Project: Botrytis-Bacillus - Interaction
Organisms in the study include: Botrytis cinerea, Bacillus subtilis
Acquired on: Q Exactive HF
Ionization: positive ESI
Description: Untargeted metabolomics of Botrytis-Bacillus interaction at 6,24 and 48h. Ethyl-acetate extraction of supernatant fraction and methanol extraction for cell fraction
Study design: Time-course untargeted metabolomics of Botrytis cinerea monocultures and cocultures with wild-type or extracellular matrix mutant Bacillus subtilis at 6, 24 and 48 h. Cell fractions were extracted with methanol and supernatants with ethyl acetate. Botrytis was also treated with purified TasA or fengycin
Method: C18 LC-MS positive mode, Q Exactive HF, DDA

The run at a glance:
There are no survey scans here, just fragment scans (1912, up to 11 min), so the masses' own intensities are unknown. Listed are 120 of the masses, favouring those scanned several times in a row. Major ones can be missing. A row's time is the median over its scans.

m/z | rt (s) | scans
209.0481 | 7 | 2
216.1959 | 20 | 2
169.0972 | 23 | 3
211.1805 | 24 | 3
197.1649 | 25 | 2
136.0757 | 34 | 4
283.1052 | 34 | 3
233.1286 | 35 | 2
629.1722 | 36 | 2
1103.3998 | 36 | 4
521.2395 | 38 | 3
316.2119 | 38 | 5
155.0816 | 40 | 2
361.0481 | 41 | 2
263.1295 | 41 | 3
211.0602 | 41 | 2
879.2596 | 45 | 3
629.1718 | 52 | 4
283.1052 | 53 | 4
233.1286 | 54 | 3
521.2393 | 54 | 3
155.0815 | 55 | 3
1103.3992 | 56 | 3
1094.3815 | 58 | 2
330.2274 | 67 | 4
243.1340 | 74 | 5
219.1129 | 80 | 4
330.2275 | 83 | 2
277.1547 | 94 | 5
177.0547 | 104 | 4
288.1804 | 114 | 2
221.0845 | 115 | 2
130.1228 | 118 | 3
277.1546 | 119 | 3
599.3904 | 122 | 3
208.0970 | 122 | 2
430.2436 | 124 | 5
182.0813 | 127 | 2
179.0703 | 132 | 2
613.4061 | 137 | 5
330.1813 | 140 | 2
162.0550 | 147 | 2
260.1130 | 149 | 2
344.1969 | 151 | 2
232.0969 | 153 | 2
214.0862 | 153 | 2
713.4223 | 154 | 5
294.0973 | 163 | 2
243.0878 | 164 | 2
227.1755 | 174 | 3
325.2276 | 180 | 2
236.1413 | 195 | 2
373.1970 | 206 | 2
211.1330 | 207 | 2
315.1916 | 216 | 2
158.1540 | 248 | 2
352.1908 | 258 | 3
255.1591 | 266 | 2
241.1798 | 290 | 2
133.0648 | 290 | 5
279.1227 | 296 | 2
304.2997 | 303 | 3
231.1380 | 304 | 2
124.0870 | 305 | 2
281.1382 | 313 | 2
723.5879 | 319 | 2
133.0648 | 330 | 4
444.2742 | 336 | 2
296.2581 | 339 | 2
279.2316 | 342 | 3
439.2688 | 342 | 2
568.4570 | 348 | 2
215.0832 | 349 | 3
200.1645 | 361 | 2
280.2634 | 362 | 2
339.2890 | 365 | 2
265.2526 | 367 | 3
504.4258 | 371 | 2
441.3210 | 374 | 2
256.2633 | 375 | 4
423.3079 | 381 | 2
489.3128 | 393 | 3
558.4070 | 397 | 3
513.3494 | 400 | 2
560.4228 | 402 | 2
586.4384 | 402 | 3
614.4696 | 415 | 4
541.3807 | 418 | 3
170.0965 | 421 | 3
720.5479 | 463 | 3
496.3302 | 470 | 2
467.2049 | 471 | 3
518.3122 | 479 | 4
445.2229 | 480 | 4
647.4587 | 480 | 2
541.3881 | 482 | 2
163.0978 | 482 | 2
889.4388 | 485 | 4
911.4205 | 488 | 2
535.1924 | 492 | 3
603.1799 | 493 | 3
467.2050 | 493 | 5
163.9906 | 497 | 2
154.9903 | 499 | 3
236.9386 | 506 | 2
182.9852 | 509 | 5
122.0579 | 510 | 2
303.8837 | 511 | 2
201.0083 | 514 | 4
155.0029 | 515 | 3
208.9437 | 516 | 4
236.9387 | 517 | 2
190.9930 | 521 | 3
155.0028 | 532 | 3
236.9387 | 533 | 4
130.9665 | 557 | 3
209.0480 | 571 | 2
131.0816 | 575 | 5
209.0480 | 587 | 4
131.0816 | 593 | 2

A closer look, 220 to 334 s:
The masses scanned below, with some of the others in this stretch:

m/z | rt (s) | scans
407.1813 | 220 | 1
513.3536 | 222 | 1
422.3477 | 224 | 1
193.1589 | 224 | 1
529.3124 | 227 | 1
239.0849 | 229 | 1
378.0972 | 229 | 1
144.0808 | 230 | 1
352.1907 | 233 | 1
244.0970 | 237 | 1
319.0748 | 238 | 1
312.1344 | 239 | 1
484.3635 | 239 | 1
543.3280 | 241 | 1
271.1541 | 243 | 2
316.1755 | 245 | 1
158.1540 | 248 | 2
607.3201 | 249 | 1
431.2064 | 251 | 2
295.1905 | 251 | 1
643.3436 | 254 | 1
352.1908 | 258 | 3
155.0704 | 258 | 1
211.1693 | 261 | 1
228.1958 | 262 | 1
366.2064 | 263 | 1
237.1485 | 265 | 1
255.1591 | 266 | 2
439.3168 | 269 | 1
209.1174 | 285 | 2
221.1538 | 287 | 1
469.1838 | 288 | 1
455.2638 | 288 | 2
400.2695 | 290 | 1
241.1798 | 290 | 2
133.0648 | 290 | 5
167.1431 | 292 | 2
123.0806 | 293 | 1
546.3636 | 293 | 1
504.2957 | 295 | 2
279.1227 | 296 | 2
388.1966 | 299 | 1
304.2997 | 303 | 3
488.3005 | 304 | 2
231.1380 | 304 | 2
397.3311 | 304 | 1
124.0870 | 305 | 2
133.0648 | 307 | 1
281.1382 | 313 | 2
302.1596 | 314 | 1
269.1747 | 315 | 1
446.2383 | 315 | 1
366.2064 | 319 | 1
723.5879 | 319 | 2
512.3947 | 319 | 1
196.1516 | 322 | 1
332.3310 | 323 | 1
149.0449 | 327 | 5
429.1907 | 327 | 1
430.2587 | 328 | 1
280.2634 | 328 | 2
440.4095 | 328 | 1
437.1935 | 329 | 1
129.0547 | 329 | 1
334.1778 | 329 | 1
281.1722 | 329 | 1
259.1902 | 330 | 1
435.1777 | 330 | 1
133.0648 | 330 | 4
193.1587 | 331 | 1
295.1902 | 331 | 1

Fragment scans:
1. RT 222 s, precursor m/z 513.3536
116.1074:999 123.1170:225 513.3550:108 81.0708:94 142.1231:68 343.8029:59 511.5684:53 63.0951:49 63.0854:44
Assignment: By mass alone: 142.1231 C8H16NO+, 123.1170 C9H15+, 116.1074 C6H14NO+. Tentative formulas, best first: C27H49N2O7+ 0.47. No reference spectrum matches.

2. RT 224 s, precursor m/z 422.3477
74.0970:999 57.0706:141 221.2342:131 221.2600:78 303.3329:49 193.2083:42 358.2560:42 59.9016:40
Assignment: Best ion formula, uncertain: C22H48NO6+. Confidence 0.71.
Assigned peaks:
- m/z 74.0970 C4H12N+
- m/z 57.0706 C4H9+
Possible structures (probability):
- 2-hexadecoxy-3,4,5,6-tetrahydroxyhexanal, CCCCCCCCCCCCCCCCOC(C=O)C(O)C(O)C(O)CO as [M+NH4]+ 11%
- CC[N+](C)(C)CCCCOCC(C)(COC)COCC(C)(CO)COCCOC as [M]+ 6%
- other 83%

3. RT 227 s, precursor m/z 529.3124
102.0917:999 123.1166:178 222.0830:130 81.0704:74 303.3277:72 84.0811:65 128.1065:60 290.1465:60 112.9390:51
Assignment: By mass alone: 123.1166 C9H15+, 102.0917 C5H12NO+, 84.0811 C5H10N+, 81.0704 C6H9+. No formula scored well. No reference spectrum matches.

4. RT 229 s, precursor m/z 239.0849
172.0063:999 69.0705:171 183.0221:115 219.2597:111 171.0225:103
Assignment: Neutral losses: C4H8 to 183.0221, C5H8 to 171.0225. By mass alone: 69.0705 C5H9+. No formula scored well. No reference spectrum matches.

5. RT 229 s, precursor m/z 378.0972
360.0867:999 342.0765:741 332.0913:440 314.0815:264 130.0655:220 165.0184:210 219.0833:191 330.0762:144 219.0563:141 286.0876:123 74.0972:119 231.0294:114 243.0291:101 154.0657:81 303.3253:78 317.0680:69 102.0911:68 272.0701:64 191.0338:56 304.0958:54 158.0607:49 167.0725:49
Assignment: Best ion formula, uncertain: C21H16NO6+. Confidence 0.80.
Assigned peaks:
- m/z 360.0867 C21H14NO5+ (loss of H2O)
- m/z 342.0765 C21H12NO4+ (loss of 2 H2O)
- m/z 330.0762 C20H12NO4+ (loss of CH4O2)
- m/z 314.0815 C20H12NO3+ (loss of CH2O2 + H2O)
- m/z 286.0876 C19H12NO2+ (loss of C2H4O4)
- m/z 243.0291 C13H7O5+ (loss of C8H9NO)
- m/z 231.0294 C12H7O5+ (loss of C9H9NO)
- m/z 191.0338 C10H7O4+ (loss of C11H9NO2)
- m/z 165.0184 C8H5O4+
- m/z 158.0607 C10H8NO+
- m/z 154.0657 C11H8N+
- m/z 130.0655 C9H8N+
Possible structures for C21H15NO6 [M+H]+ (probability):
- 2-(2-carboxy-N-(2-carboxyphenyl)anilino)benzoic acid, O=C(O)c1ccccc1N(c1ccccc1C(=O)O)c1ccccc1C(=O)O 20%
- 4-(4-carboxy-N-(4-carboxyphenyl)anilino)benzoic acid, O=C(O)c1ccc(N(c2ccc(C(=O)O)cc2)c2ccc(C(=O)O)cc2)cc1 6%
- other 74%

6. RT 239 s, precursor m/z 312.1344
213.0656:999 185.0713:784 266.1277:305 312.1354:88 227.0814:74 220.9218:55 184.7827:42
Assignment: Likely CC(C)C(NC(=O)c1cc2c(cn1)[nH]c1ccccc12)C(=O)O (C17H17N3O3, [M+H]+). Confidence 0.76.
Assigned peaks:
- m/z 312.1354 C17H18N3O3+ (precursor)
- m/z 227.0814 C13H11N2O2+ (loss of C4H7NO)
- m/z 213.0656 C12H9N2O2+ (loss of C5H9NO)
- m/z 185.0713 C11H9N2O+ (loss of C6H9NO2)
Possible structures for C17H17N3O3 [M+H]+ (probability):
- CC(C)C(NC(=O)c1cc2c(cn1)[nH]c1ccccc12)C(=O)O 76%
- other 24%

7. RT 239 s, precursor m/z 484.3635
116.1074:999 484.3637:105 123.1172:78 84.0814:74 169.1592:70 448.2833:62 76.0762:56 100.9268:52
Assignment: Tentative formulas, best first: C27H50NO6+ 0.87. Assuming C27H50NO6+: peaks explained: 169.1592 C11H21O+, 123.1172 C9H15+, 116.1074 C6H14NO+, 84.0814 C5H10N+, 76.0762 C3H10NO+. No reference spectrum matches.

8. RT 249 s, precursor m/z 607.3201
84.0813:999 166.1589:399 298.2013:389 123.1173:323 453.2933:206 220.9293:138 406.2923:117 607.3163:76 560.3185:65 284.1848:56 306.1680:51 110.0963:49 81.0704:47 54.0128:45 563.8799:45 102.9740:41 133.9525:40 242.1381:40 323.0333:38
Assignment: By mass alone: 166.1589 C11H20N+, 123.1173 C9H15+, 84.0813 C5H10N+. Commonly read as 84.0813 (lysine or pipecolate immonium), though other structures fit. No formula scored well. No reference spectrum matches.

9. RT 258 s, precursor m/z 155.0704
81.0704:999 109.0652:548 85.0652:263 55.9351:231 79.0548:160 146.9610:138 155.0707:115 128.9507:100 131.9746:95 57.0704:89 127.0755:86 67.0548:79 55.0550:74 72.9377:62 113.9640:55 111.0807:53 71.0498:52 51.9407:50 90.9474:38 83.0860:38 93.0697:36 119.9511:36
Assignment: C8H11O3+; most likely C8H10O3 as [M+H]+. No structure assigned. Confidence 0.70.
Assigned peaks:
- m/z 155.0707 C8H11O3+ (precursor)
- m/z 127.0755 C7H11O2+ (loss of CO)
- m/z 111.0807 C7H11O+ (loss of CO2)
- m/z 109.0652 C7H9O+ (loss of CH2O2)
- m/z 85.0652 C5H9O+ (loss of C3H2O2)
- m/z 81.0704 C6H9+ (loss of C2H2O3)
- m/z 79.0548 C6H7+ (loss of C2H4O3)
- m/z 71.0498 C4H7O+ (loss of C4H4O2)
- m/z 67.0548 C5H7+ (loss of C3H4O3)
- m/z 57.0704 C4H9+ (loss of C4H2O3)
- m/z 55.0550 C4H7+ (loss of C4H4O3)

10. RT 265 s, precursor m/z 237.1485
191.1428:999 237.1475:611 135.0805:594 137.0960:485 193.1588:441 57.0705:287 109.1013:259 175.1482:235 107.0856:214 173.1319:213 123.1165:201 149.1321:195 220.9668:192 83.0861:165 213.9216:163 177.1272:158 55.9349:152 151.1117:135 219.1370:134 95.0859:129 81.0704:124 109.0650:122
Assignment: Neutral losses: CO2 to 193.1588, CH2O2 to 191.1428, C2H4O2 to 177.1272, CH2O2 + H2O to 173.1319. By mass alone: 151.1117 C10H15O+, 137.0960 C9H13O+, 135.0805 C9H11O+, 109.1013 C8H13+, 109.0650 C7H9O+, 107.0856 C8H11+, 95.0859 C7H11+, 83.0861 C6H11+, 81.0704 C6H9+, 57.0705 C4H9+. No formula scored well. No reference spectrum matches.

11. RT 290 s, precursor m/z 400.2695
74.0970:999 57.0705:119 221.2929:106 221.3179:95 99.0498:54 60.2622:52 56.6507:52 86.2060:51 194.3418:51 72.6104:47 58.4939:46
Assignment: Best ion formula, uncertain: C21H38NO6+. Confidence 0.88.
Assigned peaks:
- m/z 74.0970 C4H12N+
- m/z 57.0705 C4H9+

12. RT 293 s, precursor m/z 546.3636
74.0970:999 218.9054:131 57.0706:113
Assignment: By mass alone: 74.0970 C4H12N+. Tentative formulas, best first: C28H52NO9+ 0.31. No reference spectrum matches.

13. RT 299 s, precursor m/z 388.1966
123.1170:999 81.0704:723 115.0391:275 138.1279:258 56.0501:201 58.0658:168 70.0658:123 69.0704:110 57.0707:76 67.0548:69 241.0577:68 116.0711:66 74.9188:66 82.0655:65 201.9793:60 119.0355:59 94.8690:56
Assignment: Best ion formula, uncertain: C18H30NO8+. Confidence 0.80.
Assigned peaks:
- m/z 138.1279 C9H16N+
- m/z 123.1170 C9H15+
- m/z 116.0711 C5H10NO2+
- m/z 115.0391 C5H7O3+
- m/z 82.0655 C5H8N+
- m/z 81.0704 C6H9+
- m/z 70.0658 C4H8N+
- m/z 69.0704 C5H9+
- m/z 67.0548 C5H7+
- m/z 58.0658 C3H8N+
- m/z 57.0707 C4H9+
- m/z 56.0501 C3H6N+

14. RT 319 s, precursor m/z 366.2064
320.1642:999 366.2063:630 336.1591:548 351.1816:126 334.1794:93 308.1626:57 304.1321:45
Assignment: Best ion formula, uncertain: C23H28NO3+. Confidence 0.65.
Assigned peaks:
- m/z 366.2063 C23H28NO3+ (precursor)
- m/z 336.1591 C21H22NO3+ (loss of C2H6)
- m/z 320.1642 C21H22NO2+ (loss of C2H6O)

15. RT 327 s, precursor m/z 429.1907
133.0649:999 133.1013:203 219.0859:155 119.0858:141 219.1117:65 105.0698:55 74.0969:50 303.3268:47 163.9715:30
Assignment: Best ion formula, uncertain: C24H29O7+. Confidence 0.88.
Assigned peaks:
- m/z 219.0859 C9H15O6+
- m/z 133.1013 C10H13+
- m/z 133.0649 C9H9O+
- m/z 119.0858 C9H11+
- m/z 105.0698 C8H9+

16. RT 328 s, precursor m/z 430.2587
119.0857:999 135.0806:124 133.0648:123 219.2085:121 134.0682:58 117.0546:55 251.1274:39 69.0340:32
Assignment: Tentative formulas, best first: C25H36NO5+ 0.89. Assuming C25H36NO5+: assigned ions: 135.0806 C9H11O+, 133.0648 C9H9O+, 119.0857 C9H11+, 117.0546 C5H9O3+. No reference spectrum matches.

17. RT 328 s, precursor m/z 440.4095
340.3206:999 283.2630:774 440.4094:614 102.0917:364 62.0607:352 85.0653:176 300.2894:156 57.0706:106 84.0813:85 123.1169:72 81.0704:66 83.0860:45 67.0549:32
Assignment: C27H54NO3+; most likely C27H53NO3 as [M+H]+. No structure assigned. Confidence 0.98. Likely class: Fatty Acyls.
Assigned peaks:
- m/z 440.4094 C27H54NO3+ (precursor)
- m/z 283.2630 C18H35O2+ (loss of C9H19NO)
- m/z 123.1169 C9H15+
- m/z 102.0917 C5H12NO+
- m/z 85.0653 C5H9O+
- m/z 84.0813 C5H10N+
- m/z 83.0860 C6H11+
- m/z 81.0704 C6H9+
- m/z 62.0607 C2H8NO+
- m/z 57.0706 C4H9+
Possible structures for C27H53NO3 [M+H]+ (probability):
- CCCCCCCCCCCCCCCC(=O)OCCN1C(C)(C)CC(O)CC1(C)C (in silico) 20%
- other 80%

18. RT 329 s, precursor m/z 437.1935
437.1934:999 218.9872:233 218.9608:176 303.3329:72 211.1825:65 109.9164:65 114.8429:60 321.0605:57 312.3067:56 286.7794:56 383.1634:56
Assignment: Ion formula C24H30NaO6+; adduct and structure open. This scan alone may not settle the call.

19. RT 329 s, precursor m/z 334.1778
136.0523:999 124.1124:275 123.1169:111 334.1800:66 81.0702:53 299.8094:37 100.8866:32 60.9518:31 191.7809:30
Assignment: Tentative formulas, best first: C15H29NO5P+ 0.74. The first would be C15H28NO5P as [M+H]+. Assuming C15H29NO5P+: assigned ions: 124.1124 C8H14N+, 123.1169 C9H15+, 81.0702 C6H9+. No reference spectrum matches.

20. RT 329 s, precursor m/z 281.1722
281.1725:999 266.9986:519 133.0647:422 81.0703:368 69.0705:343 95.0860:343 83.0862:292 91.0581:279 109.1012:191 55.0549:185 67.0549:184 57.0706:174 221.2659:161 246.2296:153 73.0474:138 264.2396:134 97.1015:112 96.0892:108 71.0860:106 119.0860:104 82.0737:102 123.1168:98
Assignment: Best ion formula, uncertain: C14H26NaO4+. Confidence 0.51.
Assigned peaks:
- m/z 281.1725 C14H26NaO4+ (precursor)
- m/z 133.0647 C9H9O+
- m/z 123.1168 C9H15+ (loss of C5H11NaO4)
- m/z 119.0860 C9H11+
- m/z 109.1012 C8H13+ (loss of C6H13NaO4)
- m/z 97.1015 C7H13+ (loss of C7H13NaO4)
- m/z 95.0860 C7H11+ (loss of C7H15NaO4)
- m/z 83.0862 C6H11+ (loss of C8H15NaO4)
- m/z 81.0703 C6H9+
- m/z 71.0860 C5H11+
- m/z 69.0705 C5H9+
- m/z 67.0549 C5H7+
- m/z 57.0706 C4H9+
- m/z 55.0549 C4H7+
Possible structures for C14H26O4 [M+Na]+ (probability):
- Tetradecanedioic acid, O=C(O)CCCCCCCCCCCCC(=O)O 34%
- other 66%

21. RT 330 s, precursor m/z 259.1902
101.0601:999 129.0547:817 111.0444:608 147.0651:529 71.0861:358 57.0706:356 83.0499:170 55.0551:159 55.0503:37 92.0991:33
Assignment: [M+H]+ of C14H26O4; probably Mono(2-ethylhexyl) adipate, CCCCC(CC)COC(=O)CCCCC(=O)O or a near isomer. Confidence 0.83. Likely class: Fatty Acyls.
Assigned peaks:
- m/z 147.0651 C6H11O4+ (loss of C8H16)
- m/z 129.0547 C6H9O3+ (loss of C8H18O)
- m/z 111.0444 C6H7O2+
- m/z 101.0601 C5H9O2+ (loss of C9H18O2)
- m/z 83.0499 C5H7O+ (loss of C9H20O3)
- m/z 71.0861 C5H11+ (loss of C9H16O4)
- m/z 57.0706 C4H9+
- m/z 55.0551 C4H7+
Possible structures for C14H26O4 [M+H]+ (probability):
- Mono(2-ethylhexyl) adipate, CCCCC(CC)COC(=O)CCCCC(=O)O 20%
- Diisobutyl adipate, CC(C)COC(=O)CCCCC(=O)OCC(C)C 4%
- other 76%

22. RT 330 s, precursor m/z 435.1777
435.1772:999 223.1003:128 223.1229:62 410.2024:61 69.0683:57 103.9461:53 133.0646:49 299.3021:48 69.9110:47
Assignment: Ion formula C24H28NaO6+; adduct and structure open. This ion alone may not settle the call.

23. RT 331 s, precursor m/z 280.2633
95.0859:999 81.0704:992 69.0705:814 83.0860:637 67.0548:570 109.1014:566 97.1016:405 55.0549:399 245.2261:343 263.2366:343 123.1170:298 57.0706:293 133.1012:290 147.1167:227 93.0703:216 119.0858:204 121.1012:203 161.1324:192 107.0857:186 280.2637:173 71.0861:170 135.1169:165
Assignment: A weak lead: FA 18:2 amide, C18H33NO, [M+H]+. Confidence 0.66.
Assigned peaks:
- m/z 280.2637 C18H34NO+ (precursor)
- m/z 263.2366 C18H31O+ (loss of NH3)
- m/z 245.2261 C18H29+ (loss of H2O + NH3)
- m/z 147.1167 C11H15+
- m/z 135.1169 C10H15+ (loss of C8H19NO)
- m/z 133.1012 C10H13+
- m/z 123.1170 C9H15+ (loss of C9H19NO)
- m/z 121.1012 C9H13+ (loss of C9H21NO)
- m/z 119.0858 C9H11+
- m/z 109.1014 C8H13+ (loss of C10H21NO)
- m/z 107.0857 C8H11+ (loss of C10H23NO)
- m/z 97.1016 C7H13+ (loss of C11H21NO)
- m/z 95.0859 C7H11+ (loss of C11H23NO)
- m/z 93.0703 C7H9+ (loss of C11H25NO)
- m/z 83.0860 C6H11+ (loss of C12H23NO)
- m/z 81.0704 C6H9+ (loss of C12H25NO)
- m/z 71.0861 C5H11+
- m/z 69.0705 C5H9+
- m/z 67.0548 C5H7+
- m/z 57.0706 C4H9+
- m/z 55.0549 C4H7+

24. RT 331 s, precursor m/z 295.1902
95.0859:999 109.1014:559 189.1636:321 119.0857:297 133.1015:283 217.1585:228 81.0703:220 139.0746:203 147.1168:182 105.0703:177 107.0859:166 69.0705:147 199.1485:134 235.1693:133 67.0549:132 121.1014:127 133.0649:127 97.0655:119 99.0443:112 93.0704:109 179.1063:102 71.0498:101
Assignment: C17H27O4+; most likely C17H26O4 as [M+H]+. No structure assigned. Confidence 0.89.
Assigned peaks:
- m/z 235.1693 C15H23O2+ (loss of C2H4O2)
- m/z 217.1585 C15H21O+ (loss of C2H6O3)
- m/z 199.1485 C15H19+
- m/z 189.1636 C14H21+ (loss of C3H6O4)
- m/z 179.1063 C11H15O2+ (loss of C6H12O2)
- m/z 147.1168 C11H15+ (loss of C6H12O4)
- m/z 133.1015 C10H13+ (loss of C7H14O4)
- m/z 133.0649 C9H9O+ (loss of C8H18O3)
- m/z 121.1014 C9H13+ (loss of C8H14O4)
- m/z 119.0857 C9H11+ (loss of C8H16O4)
- m/z 109.1014 C8H13+ (loss of C9H14O4)
- m/z 107.0859 C8H11+ (loss of C9H16O4)
- m/z 105.0703 C8H9+ (loss of C9H18O4)
- m/z 99.0443 C5H7O2+ (loss of C12H20O2)
- m/z 97.0655 C6H9O+ (loss of C11H18O3)
- m/z 95.0859 C7H11+
- m/z 93.0704 C7H9+
- m/z 81.0703 C6H9+
- m/z 71.0498 C4H7O+
- m/z 69.0705 C5H9+
- m/z 67.0549 C5H7+

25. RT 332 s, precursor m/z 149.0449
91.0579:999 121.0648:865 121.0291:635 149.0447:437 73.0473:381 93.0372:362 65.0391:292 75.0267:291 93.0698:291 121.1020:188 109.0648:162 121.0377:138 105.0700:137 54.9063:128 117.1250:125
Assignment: No formula scored well. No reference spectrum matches.

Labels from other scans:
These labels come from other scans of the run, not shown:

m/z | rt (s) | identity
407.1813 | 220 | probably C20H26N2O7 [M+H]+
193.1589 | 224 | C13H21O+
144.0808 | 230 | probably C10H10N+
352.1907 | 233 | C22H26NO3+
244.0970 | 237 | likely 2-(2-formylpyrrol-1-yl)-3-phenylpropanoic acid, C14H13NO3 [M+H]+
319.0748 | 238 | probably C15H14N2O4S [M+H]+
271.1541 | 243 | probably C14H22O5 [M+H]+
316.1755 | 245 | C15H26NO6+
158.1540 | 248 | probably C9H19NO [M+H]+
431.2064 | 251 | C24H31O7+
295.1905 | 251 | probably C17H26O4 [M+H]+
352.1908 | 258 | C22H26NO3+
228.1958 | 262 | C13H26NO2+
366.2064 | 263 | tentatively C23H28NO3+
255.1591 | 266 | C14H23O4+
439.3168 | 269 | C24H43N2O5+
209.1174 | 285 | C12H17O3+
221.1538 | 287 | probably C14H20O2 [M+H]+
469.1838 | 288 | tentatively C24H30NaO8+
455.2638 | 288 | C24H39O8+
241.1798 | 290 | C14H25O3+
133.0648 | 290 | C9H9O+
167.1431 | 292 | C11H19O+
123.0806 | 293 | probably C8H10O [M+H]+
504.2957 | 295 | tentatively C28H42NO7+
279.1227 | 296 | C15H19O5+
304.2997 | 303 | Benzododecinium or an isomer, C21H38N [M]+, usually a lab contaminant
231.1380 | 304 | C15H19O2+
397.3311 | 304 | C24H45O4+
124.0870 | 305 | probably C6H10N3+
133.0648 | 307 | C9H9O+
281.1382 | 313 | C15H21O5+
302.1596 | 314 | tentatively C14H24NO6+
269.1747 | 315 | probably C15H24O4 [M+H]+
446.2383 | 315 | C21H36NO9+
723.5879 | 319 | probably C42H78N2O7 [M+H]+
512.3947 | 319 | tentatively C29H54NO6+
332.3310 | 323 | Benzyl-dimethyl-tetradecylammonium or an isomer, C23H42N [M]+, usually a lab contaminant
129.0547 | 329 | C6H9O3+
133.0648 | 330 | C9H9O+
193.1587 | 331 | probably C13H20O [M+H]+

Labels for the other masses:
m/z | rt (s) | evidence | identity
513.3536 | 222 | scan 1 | unassigned
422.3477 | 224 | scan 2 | tentatively C22H48NO6+
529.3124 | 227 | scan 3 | unassigned
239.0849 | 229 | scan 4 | unassigned
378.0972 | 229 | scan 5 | tentatively C21H16NO6+
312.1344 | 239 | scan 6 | likely CC(C)C(NC(=O)c1cc2c(cn1)[nH]c1ccccc12)C(=O)O, C17H17N3O3 [M+H]+
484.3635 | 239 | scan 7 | unassigned
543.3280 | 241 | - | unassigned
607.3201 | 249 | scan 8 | unassigned
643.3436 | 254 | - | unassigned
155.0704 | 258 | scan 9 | probably C8H10O3 [M+H]+
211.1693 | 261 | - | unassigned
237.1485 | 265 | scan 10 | unassigned
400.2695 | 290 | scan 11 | tentatively C21H38NO6+
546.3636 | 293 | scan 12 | unassigned
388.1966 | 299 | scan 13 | tentatively C18H30NO8+
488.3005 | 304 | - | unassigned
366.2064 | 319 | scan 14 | tentatively C23H28NO3+
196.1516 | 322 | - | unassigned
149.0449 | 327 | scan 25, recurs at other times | unassigned (perhaps background, or a peak's tail)
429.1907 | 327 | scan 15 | tentatively C24H29O7+
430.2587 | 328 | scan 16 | unassigned
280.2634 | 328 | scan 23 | tentatively FA 18:2 amide, C18H33NO [M+H]+
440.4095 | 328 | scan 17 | probably C27H53NO3 [M+H]+
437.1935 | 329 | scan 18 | probably C24H30NaO6+
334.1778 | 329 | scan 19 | unassigned
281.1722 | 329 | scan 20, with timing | probably [M+Na]+ of the molecule that gives 259.1902 (likely Mono(2-ethylhexyl) adipate or an isomer), usually a lab contaminant
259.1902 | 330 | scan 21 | likely Mono(2-ethylhexyl) adipate or an isomer, C14H26O4 [M+H]+, usually a lab contaminant
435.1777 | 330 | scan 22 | probably C24H28NaO6+
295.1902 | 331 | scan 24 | probably C17H26O4 [M+H]+

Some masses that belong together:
- At 330 s, 2 masses probably come from one molecule, likely Mono(2-ethylhexyl) adipate or an isomer (C14H26O4), usually a lab contaminant: 259.1902 [M+H]+ and 281.1722 [M+Na]+.